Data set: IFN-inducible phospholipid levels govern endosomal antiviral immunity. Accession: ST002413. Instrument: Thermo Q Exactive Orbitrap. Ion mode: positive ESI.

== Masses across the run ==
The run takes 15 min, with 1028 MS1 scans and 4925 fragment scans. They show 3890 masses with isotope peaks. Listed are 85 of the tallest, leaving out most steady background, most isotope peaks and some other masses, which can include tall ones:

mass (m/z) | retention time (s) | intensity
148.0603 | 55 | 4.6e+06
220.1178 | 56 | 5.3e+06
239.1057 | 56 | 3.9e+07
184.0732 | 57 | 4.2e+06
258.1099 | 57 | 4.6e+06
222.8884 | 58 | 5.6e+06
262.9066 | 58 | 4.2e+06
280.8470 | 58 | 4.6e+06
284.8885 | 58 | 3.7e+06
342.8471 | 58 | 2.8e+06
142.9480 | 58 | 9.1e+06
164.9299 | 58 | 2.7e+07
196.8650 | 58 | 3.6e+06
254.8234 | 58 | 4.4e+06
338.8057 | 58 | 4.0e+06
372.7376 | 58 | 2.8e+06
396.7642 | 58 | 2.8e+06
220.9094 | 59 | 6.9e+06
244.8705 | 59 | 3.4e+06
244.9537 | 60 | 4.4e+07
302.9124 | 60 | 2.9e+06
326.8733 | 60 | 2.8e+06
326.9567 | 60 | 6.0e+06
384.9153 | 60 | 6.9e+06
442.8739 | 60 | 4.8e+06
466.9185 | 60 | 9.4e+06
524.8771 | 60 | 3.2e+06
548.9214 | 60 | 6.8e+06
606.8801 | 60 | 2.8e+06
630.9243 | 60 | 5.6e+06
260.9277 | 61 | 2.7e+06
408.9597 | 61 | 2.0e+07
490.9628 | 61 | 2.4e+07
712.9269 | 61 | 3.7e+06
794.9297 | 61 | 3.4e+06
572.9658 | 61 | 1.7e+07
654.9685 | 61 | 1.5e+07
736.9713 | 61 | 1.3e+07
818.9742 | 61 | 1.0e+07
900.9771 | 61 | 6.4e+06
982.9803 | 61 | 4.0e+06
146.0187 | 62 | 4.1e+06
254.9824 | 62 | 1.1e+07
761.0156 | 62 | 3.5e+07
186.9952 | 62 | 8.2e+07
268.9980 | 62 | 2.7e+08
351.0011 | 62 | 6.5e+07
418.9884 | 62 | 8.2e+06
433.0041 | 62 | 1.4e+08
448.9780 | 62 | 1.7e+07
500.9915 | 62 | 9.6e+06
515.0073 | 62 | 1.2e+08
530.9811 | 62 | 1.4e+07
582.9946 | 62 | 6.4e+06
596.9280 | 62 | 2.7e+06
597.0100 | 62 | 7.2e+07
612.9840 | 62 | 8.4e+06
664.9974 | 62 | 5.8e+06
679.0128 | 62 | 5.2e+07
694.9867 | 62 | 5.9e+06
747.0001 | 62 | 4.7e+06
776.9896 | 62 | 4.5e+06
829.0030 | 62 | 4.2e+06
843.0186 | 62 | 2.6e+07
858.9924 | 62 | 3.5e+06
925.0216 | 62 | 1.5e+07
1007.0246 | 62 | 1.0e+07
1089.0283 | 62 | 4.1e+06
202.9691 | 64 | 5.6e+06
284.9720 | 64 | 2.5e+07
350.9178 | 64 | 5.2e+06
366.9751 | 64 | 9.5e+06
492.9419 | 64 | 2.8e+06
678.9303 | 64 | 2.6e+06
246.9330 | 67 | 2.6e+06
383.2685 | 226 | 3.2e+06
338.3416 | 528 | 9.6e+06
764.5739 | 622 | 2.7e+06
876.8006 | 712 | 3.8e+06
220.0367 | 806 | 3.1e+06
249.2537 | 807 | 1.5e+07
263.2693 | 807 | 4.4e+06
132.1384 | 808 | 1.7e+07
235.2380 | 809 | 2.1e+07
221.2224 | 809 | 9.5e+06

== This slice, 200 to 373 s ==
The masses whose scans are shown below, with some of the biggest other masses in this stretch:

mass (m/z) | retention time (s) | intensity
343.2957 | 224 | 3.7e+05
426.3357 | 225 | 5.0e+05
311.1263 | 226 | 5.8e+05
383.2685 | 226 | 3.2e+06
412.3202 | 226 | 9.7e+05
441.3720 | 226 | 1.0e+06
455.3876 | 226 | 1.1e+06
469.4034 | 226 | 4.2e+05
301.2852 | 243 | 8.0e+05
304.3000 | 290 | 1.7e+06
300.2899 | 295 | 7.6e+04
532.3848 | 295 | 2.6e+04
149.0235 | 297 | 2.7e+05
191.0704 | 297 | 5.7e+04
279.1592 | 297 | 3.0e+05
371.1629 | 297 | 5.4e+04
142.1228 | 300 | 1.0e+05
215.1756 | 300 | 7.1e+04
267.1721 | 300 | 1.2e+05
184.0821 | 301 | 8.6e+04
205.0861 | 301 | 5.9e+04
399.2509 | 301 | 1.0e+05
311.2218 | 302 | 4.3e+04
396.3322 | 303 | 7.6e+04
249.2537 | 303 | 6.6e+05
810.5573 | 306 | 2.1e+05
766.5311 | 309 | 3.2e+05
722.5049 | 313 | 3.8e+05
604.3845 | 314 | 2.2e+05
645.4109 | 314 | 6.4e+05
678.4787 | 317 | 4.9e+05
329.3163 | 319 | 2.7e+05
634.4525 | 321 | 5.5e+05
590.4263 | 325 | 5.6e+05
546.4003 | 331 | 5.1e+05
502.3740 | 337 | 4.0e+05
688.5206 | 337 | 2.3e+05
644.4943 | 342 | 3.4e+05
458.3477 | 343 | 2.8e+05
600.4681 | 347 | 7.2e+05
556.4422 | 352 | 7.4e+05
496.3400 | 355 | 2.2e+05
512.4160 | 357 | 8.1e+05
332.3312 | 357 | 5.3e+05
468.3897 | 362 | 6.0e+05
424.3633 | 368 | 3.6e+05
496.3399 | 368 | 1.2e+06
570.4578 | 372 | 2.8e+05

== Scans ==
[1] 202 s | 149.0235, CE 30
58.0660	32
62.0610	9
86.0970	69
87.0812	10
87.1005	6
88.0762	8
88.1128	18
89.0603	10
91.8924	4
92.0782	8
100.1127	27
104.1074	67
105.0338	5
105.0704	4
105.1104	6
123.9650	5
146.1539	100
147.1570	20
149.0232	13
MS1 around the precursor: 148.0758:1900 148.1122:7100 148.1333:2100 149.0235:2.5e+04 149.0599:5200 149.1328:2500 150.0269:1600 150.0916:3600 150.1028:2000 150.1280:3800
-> Unknown.

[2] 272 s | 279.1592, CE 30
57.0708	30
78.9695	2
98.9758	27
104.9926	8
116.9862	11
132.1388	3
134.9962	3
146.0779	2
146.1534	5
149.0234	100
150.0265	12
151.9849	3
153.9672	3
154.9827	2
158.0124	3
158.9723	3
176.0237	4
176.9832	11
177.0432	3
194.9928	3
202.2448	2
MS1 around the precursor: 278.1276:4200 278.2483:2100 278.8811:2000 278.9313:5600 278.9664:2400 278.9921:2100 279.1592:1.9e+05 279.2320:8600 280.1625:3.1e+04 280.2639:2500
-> Tentatively MEHP, CCCCC(CC)COC(=O)c1ccccc1C(=O)O (C16H22O4, [M+H]+). Estimated probability 0.54.
Peak assignments: 57.0708 C4H9+ | 149.0234 C8H5O3+
Structure candidates for C16H22O4 [M+H]+, most likely first: MEHP, CCCCC(CC)COC(=O)c1ccccc1C(=O)O 0.54 | Dibutyl phthalate, CCCCOC(=O)c1ccccc1C(=O)OCCCC 0.08 | Octyl hydrogen phthalate, CCCCCCCCOC(=O)c1ccccc1C(=O)O 0.06 | Diisobutyl phthalate, CC(C)COC(=O)c1ccccc1C(=O)OCC(C)C 0.04 | something else 0.28

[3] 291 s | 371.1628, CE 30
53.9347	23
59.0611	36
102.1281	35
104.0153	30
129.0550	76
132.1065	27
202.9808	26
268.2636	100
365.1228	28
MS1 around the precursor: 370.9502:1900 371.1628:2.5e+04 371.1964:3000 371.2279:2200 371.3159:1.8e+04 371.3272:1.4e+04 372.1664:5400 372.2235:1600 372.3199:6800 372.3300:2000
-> Small ions: 129.0550 C6H9O3+, 102.1281 C6H16N+, 59.0611 C2H7N2+. The spectrum may be mixed.

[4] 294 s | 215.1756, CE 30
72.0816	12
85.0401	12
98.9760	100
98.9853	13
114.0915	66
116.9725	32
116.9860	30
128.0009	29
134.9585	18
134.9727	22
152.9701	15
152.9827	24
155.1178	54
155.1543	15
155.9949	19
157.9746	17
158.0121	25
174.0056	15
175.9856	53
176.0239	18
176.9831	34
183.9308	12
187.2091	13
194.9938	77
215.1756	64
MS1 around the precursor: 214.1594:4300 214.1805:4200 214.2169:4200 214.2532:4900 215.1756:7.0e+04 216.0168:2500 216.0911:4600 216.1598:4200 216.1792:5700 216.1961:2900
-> Ion formula probably C11H23N2O2+. The call may need more than this one scan. Some main peaks are unassigned, so the spectrum may be mixed.

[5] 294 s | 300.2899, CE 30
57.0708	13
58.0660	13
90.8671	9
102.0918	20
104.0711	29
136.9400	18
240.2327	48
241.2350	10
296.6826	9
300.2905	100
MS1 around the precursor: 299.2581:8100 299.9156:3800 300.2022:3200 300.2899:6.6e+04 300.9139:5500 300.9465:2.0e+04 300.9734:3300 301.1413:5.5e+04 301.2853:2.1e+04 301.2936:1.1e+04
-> The ion is C18H38NO2+. Estimated probability 0.98.
Peak assignments: 57.0708 C4H9+ | 58.0660 C3H8N+ | 102.0918 C5H12NO+ | 104.0711 C4H10NO2+ | 240.2327 C15H30NO+ (C3H8O lost) | 300.2905 C18H38NO2+ precursor

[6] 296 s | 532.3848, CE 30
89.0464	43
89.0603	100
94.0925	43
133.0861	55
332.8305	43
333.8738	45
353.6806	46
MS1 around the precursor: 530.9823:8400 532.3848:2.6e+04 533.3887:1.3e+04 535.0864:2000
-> Ion formula probably C28H54NO8+. A better scan would help confirm this.

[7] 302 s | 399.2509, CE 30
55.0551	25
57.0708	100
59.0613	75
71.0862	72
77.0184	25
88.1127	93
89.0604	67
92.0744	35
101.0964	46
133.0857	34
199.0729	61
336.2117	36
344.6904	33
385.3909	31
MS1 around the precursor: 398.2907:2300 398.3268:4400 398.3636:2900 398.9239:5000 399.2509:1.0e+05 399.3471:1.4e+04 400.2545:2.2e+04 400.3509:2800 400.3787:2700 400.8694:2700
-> Tentatively Tri(butoxyethyl)phosphate, CCCCOCCOP(=O)(OCCOCCCC)OCCOCCCC (C18H39O7P, [M+H]+). A better scan would help confirm this. Estimated probability 0.61.
Peak assignments: 55.0551 C4H7+ | 57.0708 C4H9+ | 71.0862 C5H11+ | 89.0604 C4H9O2+ | 101.0964 C6H13O+ | 133.0857 C6H13O3+ | 199.0729 C6H16O5P+
Structure candidates for C18H39O7P [M+H]+, most likely first: Tri(butoxyethyl)phosphate, CCCCOCCOP(=O)(OCCOCCCC)OCCOCCCC 0.61 | 2-[2-(2-dodecoxyethoxy)ethoxy]ethyl dihydrogen phosphate, CCCCCCCCCCCCOCCOCCOCCOP(=O)(O)O 0.03 | something else 0.36

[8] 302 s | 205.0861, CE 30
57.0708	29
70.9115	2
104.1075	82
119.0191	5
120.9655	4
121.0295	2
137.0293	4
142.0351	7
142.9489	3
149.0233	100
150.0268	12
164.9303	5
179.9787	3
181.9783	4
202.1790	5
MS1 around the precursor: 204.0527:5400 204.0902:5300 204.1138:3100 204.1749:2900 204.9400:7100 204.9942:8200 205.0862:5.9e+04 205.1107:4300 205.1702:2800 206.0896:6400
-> The ion is C12H13O3+. Estimated probability 0.94.
Peak assignments: 57.0708 C4H9+ | 149.0233 C8H5O3+ (C4H8 lost)

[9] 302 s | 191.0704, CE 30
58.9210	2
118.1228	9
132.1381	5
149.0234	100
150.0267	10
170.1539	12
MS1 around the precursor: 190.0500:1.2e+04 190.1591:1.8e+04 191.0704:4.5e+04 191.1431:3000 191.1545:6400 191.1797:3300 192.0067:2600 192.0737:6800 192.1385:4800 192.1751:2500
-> Losses from the precursor: C3H6 to 149.0234.

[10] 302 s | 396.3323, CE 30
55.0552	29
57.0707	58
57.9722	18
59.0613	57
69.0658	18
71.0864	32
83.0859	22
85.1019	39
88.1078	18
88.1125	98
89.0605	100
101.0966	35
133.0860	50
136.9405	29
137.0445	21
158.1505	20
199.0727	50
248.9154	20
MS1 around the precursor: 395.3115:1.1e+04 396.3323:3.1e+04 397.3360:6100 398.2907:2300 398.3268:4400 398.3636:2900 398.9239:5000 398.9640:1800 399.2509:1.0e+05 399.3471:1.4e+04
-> Ion formula probably C20H46NO6+. Estimated probability 0.62.
Peak assignments: 55.0552 C4H7+ | 57.0707 C4H9+ | 71.0864 C5H11+ | 83.0859 C6H11+ | 85.1019 C6H13+ | 89.0605 C4H9O2+ | 101.0966 C6H13O+ | 133.0860 C6H13O3+ | 137.0445 C4H9O5+

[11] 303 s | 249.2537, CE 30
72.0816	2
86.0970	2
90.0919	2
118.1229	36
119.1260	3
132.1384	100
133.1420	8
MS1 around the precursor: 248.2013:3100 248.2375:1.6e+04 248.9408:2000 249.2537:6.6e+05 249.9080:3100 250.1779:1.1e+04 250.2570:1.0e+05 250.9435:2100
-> Small ions: 132.1384 C7H18NO+, 118.1229 C6H16NO+.

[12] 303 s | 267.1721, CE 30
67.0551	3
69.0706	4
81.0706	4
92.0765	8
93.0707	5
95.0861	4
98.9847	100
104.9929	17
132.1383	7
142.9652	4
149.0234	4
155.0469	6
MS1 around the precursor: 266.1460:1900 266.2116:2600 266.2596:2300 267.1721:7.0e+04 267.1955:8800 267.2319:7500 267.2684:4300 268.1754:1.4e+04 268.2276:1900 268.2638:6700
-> Tentatively Tributyl phosphate, CCCCOP(=O)(OCCCC)OCCCC (C12H27O4P, [M+H]+). Estimated probability 0.64.
Peak assignments: 69.0706 C5H9+ | 81.0706 C6H9+ | 93.0707 C7H9+ | 95.0861 C7H11+ | 98.9847 H4O4P+ | 155.0469 C4H12O4P+
Structure candidates for C12H27O4P [M+H]+, most likely first: Tributyl phosphate, CCCCOP(=O)(OCCCC)OCCCC 0.64 | Triisobutyl phosphate, CC(C)COP(=O)(OCC(C)C)OCC(C)C 0.06 | something else 0.30

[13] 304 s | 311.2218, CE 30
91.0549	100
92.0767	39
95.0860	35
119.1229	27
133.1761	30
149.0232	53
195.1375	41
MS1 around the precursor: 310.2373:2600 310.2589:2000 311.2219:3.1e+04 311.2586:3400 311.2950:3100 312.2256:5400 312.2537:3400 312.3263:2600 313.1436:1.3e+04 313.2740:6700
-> Ion formula probably C18H31O4+. A better scan would help confirm this.

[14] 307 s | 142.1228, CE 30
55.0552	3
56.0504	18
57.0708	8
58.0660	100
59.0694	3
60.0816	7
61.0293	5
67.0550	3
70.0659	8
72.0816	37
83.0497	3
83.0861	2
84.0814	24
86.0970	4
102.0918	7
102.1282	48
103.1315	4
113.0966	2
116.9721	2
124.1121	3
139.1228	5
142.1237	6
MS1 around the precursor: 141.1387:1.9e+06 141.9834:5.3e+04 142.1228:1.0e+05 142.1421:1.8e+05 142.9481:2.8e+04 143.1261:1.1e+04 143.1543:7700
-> Ion C8H16NO+, likely [M+H]+ of C8H15NO; structure open. Estimated probability 0.80. The spectrum may be mixed.
Peak assignments: 56.0504 C3H6N+ (C5H10O lost) | 57.0708 C4H9+ (C4H7NO lost) | 58.0660 C3H8N+ (C5H8O lost) | 60.0816 C3H10N+ (C5H6O lost) | 70.0659 C4H8N+ (C4H8O lost) | 72.0816 C4H10N+ (C4H6O lost) | 84.0814 C5H10N+ (C3H6O lost) | 86.0970 C5H12N+ (C3H4O lost) | 102.0918 C5H12NO+ (C3H4 lost) | 142.1237 C8H16NO+ precursor

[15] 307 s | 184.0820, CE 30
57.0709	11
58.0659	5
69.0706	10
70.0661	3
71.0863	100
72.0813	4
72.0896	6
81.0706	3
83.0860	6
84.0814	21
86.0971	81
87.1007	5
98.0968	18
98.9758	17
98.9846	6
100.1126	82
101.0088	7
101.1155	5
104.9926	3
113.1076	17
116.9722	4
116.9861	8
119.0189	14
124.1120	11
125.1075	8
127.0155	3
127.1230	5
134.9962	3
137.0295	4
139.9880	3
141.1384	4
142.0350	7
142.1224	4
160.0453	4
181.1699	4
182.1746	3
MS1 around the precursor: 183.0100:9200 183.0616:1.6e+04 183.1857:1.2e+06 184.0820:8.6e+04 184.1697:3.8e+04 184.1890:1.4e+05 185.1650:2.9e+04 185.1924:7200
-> Small ions: 113.1076 C6H13N2+. The spectrum may be mixed.

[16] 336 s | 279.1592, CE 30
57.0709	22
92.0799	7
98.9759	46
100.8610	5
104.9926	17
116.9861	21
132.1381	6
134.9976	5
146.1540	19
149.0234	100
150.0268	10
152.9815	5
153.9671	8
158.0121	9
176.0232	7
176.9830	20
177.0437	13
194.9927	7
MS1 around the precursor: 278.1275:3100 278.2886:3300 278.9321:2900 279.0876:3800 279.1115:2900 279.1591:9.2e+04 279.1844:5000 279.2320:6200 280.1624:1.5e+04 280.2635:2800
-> The ion is C16H23O4+. A better scan would help confirm this. Some main peaks are unassigned, so the spectrum may be mixed.

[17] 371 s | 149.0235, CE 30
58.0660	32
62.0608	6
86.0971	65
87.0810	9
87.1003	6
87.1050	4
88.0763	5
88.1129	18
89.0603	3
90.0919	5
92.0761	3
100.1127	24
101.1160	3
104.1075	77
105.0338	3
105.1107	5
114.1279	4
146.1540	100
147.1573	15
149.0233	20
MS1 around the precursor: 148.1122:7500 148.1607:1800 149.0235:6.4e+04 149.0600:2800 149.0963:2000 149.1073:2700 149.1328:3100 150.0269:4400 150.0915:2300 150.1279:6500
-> This mass peaks at the same time as that of scan 2, which has this ion among its fragments, so it may be a piece formed before the scan. Without that clue: No annotation.

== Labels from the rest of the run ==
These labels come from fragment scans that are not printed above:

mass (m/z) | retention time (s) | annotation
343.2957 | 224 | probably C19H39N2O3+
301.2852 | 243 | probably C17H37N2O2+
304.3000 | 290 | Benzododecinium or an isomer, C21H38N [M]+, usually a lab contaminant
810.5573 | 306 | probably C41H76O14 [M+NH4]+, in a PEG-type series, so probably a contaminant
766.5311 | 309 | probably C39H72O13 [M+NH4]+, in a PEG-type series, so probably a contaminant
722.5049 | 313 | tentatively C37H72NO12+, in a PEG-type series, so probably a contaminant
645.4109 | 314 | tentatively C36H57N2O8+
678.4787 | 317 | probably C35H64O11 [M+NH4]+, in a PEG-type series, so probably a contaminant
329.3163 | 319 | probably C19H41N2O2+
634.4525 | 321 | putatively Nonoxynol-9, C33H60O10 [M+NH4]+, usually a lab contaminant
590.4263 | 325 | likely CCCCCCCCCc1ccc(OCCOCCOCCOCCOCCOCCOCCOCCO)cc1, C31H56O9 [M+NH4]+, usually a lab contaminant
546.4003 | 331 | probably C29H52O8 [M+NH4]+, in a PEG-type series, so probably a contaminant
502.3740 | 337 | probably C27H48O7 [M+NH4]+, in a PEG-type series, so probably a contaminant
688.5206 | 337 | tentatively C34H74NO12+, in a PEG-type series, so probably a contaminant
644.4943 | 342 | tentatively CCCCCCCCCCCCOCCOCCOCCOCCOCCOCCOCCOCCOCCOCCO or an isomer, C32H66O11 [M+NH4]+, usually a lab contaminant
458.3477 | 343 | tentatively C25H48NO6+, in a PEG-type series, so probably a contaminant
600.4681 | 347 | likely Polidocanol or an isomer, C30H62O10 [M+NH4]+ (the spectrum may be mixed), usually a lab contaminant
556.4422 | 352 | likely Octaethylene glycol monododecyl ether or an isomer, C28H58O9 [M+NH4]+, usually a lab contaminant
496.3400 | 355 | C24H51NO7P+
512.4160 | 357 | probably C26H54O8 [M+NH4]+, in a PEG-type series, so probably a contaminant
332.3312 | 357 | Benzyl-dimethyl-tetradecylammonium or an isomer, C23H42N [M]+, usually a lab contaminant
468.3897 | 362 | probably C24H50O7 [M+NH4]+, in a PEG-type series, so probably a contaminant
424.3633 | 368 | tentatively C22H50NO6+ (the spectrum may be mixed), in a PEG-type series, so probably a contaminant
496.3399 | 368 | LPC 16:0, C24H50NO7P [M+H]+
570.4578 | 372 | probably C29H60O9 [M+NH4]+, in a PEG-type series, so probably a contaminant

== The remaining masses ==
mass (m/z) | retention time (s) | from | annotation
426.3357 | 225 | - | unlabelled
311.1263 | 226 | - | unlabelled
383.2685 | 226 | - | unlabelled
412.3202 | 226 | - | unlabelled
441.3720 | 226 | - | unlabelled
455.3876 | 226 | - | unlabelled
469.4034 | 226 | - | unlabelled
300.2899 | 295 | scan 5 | C18H38NO2+
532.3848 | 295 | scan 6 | tentatively C28H54NO8+
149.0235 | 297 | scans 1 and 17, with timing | probably an in-source fragment of the molecule that gives 279.1592 (tentatively MEHP), usually a lab contaminant
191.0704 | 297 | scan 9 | unlabelled
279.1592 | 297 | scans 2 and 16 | tentatively MEHP, C16H22O4 [M+H]+, usually a lab contaminant
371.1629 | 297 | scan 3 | unlabelled
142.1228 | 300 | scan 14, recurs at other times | probably C8H15NO [M+H]+ (the spectrum may be mixed) (perhaps background, or a peak's tail)
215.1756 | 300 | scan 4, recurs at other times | tentatively C11H23N2O2+ (the spectrum may be mixed) (perhaps background, or a peak's tail)
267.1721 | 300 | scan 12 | tentatively Tributyl phosphate, C12H27O4P [M+H]+, usually a lab contaminant
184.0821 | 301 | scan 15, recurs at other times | unlabelled (perhaps background, or a peak's tail)
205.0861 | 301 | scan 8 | C12H13O3+
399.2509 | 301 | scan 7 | tentatively Tri(butoxyethyl)phosphate, C18H39O7P [M+H]+, usually a lab contaminant
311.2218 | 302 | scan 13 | tentatively C18H31O4+
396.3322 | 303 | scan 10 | tentatively C20H46NO6+
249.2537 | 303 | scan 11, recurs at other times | unlabelled (perhaps background, or a peak's tail)
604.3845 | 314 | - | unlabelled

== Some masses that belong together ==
- At 297 s, 2 masses probably come from one molecule, tentatively MEHP (C16H22O4), usually a lab contaminant: 279.1592 [M+H]+ and 149.0235 fragment.